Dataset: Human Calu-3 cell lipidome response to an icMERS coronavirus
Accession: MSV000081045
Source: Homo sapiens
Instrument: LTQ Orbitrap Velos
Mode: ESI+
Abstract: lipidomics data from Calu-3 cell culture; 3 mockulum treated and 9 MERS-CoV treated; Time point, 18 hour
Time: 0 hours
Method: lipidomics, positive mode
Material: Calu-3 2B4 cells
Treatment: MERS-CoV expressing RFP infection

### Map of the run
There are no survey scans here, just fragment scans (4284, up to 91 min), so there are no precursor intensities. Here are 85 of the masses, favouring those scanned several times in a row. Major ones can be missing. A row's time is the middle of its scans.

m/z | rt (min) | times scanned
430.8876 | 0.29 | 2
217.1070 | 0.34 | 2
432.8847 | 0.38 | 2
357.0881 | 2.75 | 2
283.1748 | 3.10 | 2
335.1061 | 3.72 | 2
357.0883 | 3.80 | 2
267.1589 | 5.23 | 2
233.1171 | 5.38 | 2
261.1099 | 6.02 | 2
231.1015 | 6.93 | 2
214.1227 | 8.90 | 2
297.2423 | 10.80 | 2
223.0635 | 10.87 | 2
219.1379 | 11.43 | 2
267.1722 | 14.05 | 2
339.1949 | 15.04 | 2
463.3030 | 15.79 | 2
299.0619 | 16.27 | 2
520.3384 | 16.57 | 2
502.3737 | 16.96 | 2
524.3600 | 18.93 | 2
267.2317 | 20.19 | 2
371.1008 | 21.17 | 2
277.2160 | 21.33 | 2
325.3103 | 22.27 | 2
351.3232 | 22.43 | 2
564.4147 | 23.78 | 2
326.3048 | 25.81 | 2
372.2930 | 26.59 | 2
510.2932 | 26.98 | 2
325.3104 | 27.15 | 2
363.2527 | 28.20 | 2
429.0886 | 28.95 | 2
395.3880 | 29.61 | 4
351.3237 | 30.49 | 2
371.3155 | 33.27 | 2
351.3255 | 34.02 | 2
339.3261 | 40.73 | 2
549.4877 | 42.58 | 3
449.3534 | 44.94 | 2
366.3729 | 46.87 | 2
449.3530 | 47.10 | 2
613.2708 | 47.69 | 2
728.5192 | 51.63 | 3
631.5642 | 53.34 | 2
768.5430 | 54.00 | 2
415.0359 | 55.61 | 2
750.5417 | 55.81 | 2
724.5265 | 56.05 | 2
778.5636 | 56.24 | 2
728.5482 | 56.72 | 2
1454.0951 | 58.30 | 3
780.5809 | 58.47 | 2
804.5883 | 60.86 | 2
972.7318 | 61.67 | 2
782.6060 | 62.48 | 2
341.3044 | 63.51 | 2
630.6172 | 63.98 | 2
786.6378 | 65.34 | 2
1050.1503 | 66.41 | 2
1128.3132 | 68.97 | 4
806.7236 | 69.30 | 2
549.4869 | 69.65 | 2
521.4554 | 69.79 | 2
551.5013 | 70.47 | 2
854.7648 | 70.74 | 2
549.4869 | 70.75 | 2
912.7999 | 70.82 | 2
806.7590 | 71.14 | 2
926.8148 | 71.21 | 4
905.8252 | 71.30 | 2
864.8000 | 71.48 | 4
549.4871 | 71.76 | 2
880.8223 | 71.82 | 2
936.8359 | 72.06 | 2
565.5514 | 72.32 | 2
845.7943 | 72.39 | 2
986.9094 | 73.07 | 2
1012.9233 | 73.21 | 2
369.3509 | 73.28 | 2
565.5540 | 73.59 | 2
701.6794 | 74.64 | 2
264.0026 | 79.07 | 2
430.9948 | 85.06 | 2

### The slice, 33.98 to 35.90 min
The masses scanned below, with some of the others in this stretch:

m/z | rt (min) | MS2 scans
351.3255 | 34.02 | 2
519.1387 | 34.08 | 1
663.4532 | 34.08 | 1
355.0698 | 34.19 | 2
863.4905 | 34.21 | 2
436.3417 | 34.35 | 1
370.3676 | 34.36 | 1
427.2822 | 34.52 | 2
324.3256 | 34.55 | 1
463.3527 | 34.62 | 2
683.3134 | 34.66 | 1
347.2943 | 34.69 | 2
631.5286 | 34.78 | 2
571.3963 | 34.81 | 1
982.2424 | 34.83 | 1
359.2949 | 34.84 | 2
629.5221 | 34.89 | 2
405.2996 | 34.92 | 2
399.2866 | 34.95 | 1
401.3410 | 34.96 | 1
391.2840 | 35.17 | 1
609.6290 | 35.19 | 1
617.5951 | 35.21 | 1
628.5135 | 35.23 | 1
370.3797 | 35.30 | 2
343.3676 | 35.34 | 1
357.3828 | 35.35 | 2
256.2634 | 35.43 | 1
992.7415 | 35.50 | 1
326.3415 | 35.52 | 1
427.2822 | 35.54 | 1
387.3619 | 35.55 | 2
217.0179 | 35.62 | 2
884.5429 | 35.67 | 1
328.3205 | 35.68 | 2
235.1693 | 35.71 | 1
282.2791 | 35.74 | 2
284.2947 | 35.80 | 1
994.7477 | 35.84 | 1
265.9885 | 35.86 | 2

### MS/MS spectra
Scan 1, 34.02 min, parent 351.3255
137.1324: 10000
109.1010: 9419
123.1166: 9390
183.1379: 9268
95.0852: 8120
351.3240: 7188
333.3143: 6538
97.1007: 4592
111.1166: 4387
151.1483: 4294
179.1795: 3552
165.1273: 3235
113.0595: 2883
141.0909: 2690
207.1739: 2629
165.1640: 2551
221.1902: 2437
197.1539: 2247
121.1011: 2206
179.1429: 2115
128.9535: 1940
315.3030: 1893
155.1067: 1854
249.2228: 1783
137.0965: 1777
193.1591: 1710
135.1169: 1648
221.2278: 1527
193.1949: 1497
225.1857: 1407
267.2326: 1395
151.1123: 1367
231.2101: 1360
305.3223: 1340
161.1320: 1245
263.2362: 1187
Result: Composition C23H43O2+; not identified further. Estimated probability 0.98.
Fragment ions:
m/z 351.3240 precursor
m/z 333.3143 C23H41O+
m/z 267.2326 C17H31O2+
m/z 263.2362 C18H31O+
m/z 225.1857 C14H25O2+
m/z 221.1902 C15H25O+
m/z 207.1739 C14H23O+
m/z 197.1539 C12H21O2+
m/z 193.1949 C14H25+
m/z 193.1591 C13H21O+
m/z 183.1379 C11H19O2+
m/z 179.1795 C13H23+
m/z 179.1429 C12H19O+
m/z 165.1640 C12H21+
m/z 165.1273 C11H17O+
m/z 161.1320 C12H17+
m/z 155.1067 C9H15O2+
m/z 151.1483 C11H19+
m/z 151.1123 C10H15O+
m/z 141.0909 C8H13O2+
m/z 137.1324 C10H17+
m/z 137.0965 C9H13O+
m/z 135.1169 C10H15+
m/z 123.1166 C9H15+
m/z 121.1011 C9H13+
m/z 113.0595 C6H9O2+
m/z 111.1166 C8H15+
m/z 109.1010 C8H13+
m/z 97.1007 C7H13+
m/z 95.0852 C7H11+

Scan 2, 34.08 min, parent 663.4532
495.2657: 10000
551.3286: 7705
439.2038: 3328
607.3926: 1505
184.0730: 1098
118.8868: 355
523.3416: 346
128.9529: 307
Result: Likely Tris(2,4-di-tert-butylphenyl)phosphate, CC(C)(C)c1ccc(OP(=O)(Oc2ccc(C(C)(C)C)cc2C(C)(C)C)Oc2ccc(C(C)(C)C)cc2C(C)(C)C)c(C(C)(C)C)c1 or a close isomer (C42H63O4P, [M+H]+). Estimated probability 0.74. Class: Organic phosphoric acids and derivatives.
Fragment ions:
m/z 607.3926 C38H56O4P+
m/z 551.3286 C34H48O4P+
m/z 495.2657 C30H40O4P+
m/z 439.2038 C26H32O4P+
Chance of each structure for C42H63O4P [M+H]+:
Tris(2,4-di-tert-butylphenyl)phosphate, CC(C)(C)c1ccc(OP(=O)(Oc2ccc(C(C)(C)C)cc2C(C)(C)C)Oc2ccc(C(C)(C)C)cc2C(C)(C)C)c(C(C)(C)C)c1 (39%)
tris(3,5-ditert-butylphenyl) phosphate, CC(C)(C)c1cc(OP(=O)(Oc2cc(C(C)(C)C)cc(C(C)(C)C)c2)Oc2cc(C(C)(C)C)cc(C(C)(C)C)c2)cc(C(C)(C)C)c1 (4%)
other (57%)

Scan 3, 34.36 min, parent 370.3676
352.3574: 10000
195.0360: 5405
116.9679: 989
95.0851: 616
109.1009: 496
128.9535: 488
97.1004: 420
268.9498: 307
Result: C23H48NO2+; most likely C23H47NO2 as [M+H]+. No structure assigned. Estimated probability 0.95.
Fragment ions:
m/z 352.3574 C23H46NO+
m/z 109.1009 C8H13+
m/z 97.1004 C7H13+
m/z 95.0851 C7H11+

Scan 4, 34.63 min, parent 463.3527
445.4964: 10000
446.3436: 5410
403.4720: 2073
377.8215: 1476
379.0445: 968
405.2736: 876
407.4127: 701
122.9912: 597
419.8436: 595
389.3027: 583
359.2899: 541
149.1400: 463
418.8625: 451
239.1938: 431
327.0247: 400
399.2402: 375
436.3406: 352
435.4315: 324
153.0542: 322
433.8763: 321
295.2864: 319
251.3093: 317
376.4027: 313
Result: Ion formula probably C27H47N2O4+. This scan alone may not settle the call. Much of the strong signal is not assigned to this ion.

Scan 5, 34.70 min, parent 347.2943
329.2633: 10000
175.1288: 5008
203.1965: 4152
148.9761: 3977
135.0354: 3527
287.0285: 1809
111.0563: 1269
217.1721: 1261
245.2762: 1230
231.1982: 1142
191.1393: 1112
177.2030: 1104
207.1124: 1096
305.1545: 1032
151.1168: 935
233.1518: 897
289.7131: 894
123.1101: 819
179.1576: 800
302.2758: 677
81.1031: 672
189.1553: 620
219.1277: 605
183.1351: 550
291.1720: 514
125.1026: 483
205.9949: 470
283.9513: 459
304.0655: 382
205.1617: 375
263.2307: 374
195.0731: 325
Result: Ion formula probably C23H39O2+. This scan alone may not settle the call. Much of the strong signal is not assigned to this ion.

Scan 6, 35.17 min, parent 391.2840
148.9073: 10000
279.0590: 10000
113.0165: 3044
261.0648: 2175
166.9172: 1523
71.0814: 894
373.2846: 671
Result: Ion formula probably C24H39O4+. Much of the strong signal is not assigned to this ion.

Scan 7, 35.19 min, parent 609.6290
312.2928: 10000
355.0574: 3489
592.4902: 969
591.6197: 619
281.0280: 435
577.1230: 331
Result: Reads as siloxane background ion. This scan alone may not settle the call. Estimated probability 0.93.

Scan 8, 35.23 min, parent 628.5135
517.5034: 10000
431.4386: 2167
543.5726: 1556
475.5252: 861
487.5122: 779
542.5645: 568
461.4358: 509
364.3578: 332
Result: Reads as inorganic or metal-containing ion. Estimated probability 0.80.

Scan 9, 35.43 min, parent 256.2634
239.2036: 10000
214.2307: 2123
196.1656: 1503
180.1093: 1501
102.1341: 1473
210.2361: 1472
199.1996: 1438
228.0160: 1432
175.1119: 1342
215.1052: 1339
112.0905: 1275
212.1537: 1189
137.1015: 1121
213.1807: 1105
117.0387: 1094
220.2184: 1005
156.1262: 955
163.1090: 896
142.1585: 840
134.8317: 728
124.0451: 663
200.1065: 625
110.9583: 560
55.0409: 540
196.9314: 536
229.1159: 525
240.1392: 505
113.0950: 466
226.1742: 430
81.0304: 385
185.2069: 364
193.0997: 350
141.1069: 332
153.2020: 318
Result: Ion formula probably C16H34NO+. This scan alone may not settle the call.

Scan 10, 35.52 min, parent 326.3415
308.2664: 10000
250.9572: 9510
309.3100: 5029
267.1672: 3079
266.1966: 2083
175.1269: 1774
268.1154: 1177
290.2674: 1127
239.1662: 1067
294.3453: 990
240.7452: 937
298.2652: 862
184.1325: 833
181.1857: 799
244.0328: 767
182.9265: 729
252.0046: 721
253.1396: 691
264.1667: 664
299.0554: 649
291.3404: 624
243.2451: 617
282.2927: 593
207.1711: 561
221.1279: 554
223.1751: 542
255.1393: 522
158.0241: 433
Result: Composition C21H44NO+; not identified further. This scan alone may not settle the call.

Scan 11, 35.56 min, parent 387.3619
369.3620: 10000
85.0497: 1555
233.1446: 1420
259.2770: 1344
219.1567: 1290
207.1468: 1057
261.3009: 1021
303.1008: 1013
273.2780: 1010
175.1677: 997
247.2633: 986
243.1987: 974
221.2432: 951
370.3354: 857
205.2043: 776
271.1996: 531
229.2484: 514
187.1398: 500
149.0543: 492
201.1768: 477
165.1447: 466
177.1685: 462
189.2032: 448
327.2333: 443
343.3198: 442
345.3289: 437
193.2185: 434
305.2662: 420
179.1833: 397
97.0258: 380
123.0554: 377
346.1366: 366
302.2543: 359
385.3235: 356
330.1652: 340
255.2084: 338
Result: Ion formula probably C27H47O+. This scan alone may not settle the call. Much of the strong signal is not assigned to this ion.

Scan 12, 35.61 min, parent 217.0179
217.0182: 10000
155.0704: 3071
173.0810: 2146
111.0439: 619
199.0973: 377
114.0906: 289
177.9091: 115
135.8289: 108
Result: Small ions: 111.0439 C6H7O2+.

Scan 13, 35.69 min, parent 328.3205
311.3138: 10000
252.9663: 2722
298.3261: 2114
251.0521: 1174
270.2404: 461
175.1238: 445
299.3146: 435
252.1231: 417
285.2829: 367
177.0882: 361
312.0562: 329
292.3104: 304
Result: Ion formula probably C20H42NO2+. Much of the strong signal is not assigned to this ion.

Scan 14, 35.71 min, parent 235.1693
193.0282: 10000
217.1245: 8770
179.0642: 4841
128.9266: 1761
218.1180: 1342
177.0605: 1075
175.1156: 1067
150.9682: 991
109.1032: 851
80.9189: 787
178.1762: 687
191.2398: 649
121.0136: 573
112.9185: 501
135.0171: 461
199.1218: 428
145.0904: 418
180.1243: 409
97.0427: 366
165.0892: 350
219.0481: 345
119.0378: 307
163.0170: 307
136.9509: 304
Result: Ion formula probably C15H23O2+. This scan alone may not settle the call. Much of the strong signal is not assigned to this ion.

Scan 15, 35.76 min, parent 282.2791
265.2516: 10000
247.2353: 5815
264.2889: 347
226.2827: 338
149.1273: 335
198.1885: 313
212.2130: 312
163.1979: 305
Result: Ion formula probably C18H36NO+. This scan alone may not settle the call. Estimated probability 0.77.
Fragment ions:
m/z 265.2516 C18H33O+

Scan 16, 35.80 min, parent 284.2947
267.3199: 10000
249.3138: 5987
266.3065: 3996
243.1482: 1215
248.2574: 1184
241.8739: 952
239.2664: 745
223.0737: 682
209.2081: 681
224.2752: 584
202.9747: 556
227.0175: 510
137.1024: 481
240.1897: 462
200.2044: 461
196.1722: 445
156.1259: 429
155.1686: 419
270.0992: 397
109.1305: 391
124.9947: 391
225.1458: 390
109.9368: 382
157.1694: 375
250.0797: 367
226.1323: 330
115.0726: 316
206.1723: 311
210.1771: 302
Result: Ion formula probably C18H38NO+. Much of the strong signal is not assigned to this ion.

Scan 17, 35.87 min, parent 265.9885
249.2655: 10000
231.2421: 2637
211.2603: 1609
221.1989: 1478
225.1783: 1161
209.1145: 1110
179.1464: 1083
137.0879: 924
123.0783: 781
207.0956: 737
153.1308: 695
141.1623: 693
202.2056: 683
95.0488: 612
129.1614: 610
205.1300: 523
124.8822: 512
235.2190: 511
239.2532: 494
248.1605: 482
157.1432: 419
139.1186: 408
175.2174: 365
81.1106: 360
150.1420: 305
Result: Reads as inorganic or metal-containing ion. This scan alone may not settle the call. Estimated probability 0.78.

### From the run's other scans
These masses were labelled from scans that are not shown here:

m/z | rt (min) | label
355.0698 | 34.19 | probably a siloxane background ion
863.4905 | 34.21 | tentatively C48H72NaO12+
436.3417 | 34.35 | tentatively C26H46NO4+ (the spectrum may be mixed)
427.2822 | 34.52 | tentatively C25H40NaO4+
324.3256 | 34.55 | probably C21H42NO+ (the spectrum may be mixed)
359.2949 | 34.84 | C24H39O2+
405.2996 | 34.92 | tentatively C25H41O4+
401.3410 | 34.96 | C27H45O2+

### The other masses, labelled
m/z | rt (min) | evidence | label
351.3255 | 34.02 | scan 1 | C23H43O2+
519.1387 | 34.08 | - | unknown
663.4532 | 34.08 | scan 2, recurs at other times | likely Tris(2,4-di-tert-butylphenyl)phosphate or an isomer, C42H63O4P [M+H]+, usually a lab contaminant (perhaps background, or a peak's tail)
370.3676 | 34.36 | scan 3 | probably C23H47NO2 [M+H]+
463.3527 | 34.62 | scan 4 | tentatively C27H47N2O4+ (the spectrum may be mixed)
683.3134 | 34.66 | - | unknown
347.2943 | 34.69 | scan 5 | tentatively C23H39O2+ (the spectrum may be mixed)
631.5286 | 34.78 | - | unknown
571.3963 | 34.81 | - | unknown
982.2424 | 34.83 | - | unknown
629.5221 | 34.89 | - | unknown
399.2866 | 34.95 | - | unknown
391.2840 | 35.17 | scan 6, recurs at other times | tentatively C24H39O4+ (the spectrum may be mixed) (perhaps background, or a peak's tail)
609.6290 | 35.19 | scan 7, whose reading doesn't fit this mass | unknown
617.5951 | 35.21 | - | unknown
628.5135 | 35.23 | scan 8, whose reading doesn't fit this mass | unknown
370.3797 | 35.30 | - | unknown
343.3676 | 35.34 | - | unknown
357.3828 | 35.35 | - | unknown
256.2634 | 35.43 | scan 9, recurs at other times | tentatively C16H34NO+ (perhaps background, or a peak's tail)
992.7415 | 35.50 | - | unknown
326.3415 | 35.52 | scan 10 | probably C21H44NO+
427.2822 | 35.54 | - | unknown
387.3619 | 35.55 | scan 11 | tentatively C27H47O+ (the spectrum may be mixed)
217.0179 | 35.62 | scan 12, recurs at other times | unknown (perhaps background, or a peak's tail)
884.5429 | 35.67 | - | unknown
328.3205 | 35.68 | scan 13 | tentatively C20H42NO2+ (the spectrum may be mixed)
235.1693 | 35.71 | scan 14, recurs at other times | tentatively C15H23O2+ (the spectrum may be mixed) (perhaps background, or a peak's tail)
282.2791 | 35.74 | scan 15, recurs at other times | tentatively C18H36NO+ (perhaps background, or a peak's tail)
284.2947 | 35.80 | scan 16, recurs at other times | tentatively C18H38NO+ (the spectrum may be mixed) (perhaps background, or a peak's tail)
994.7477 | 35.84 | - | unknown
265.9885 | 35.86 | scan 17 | probably an inorganic or metal-containing ion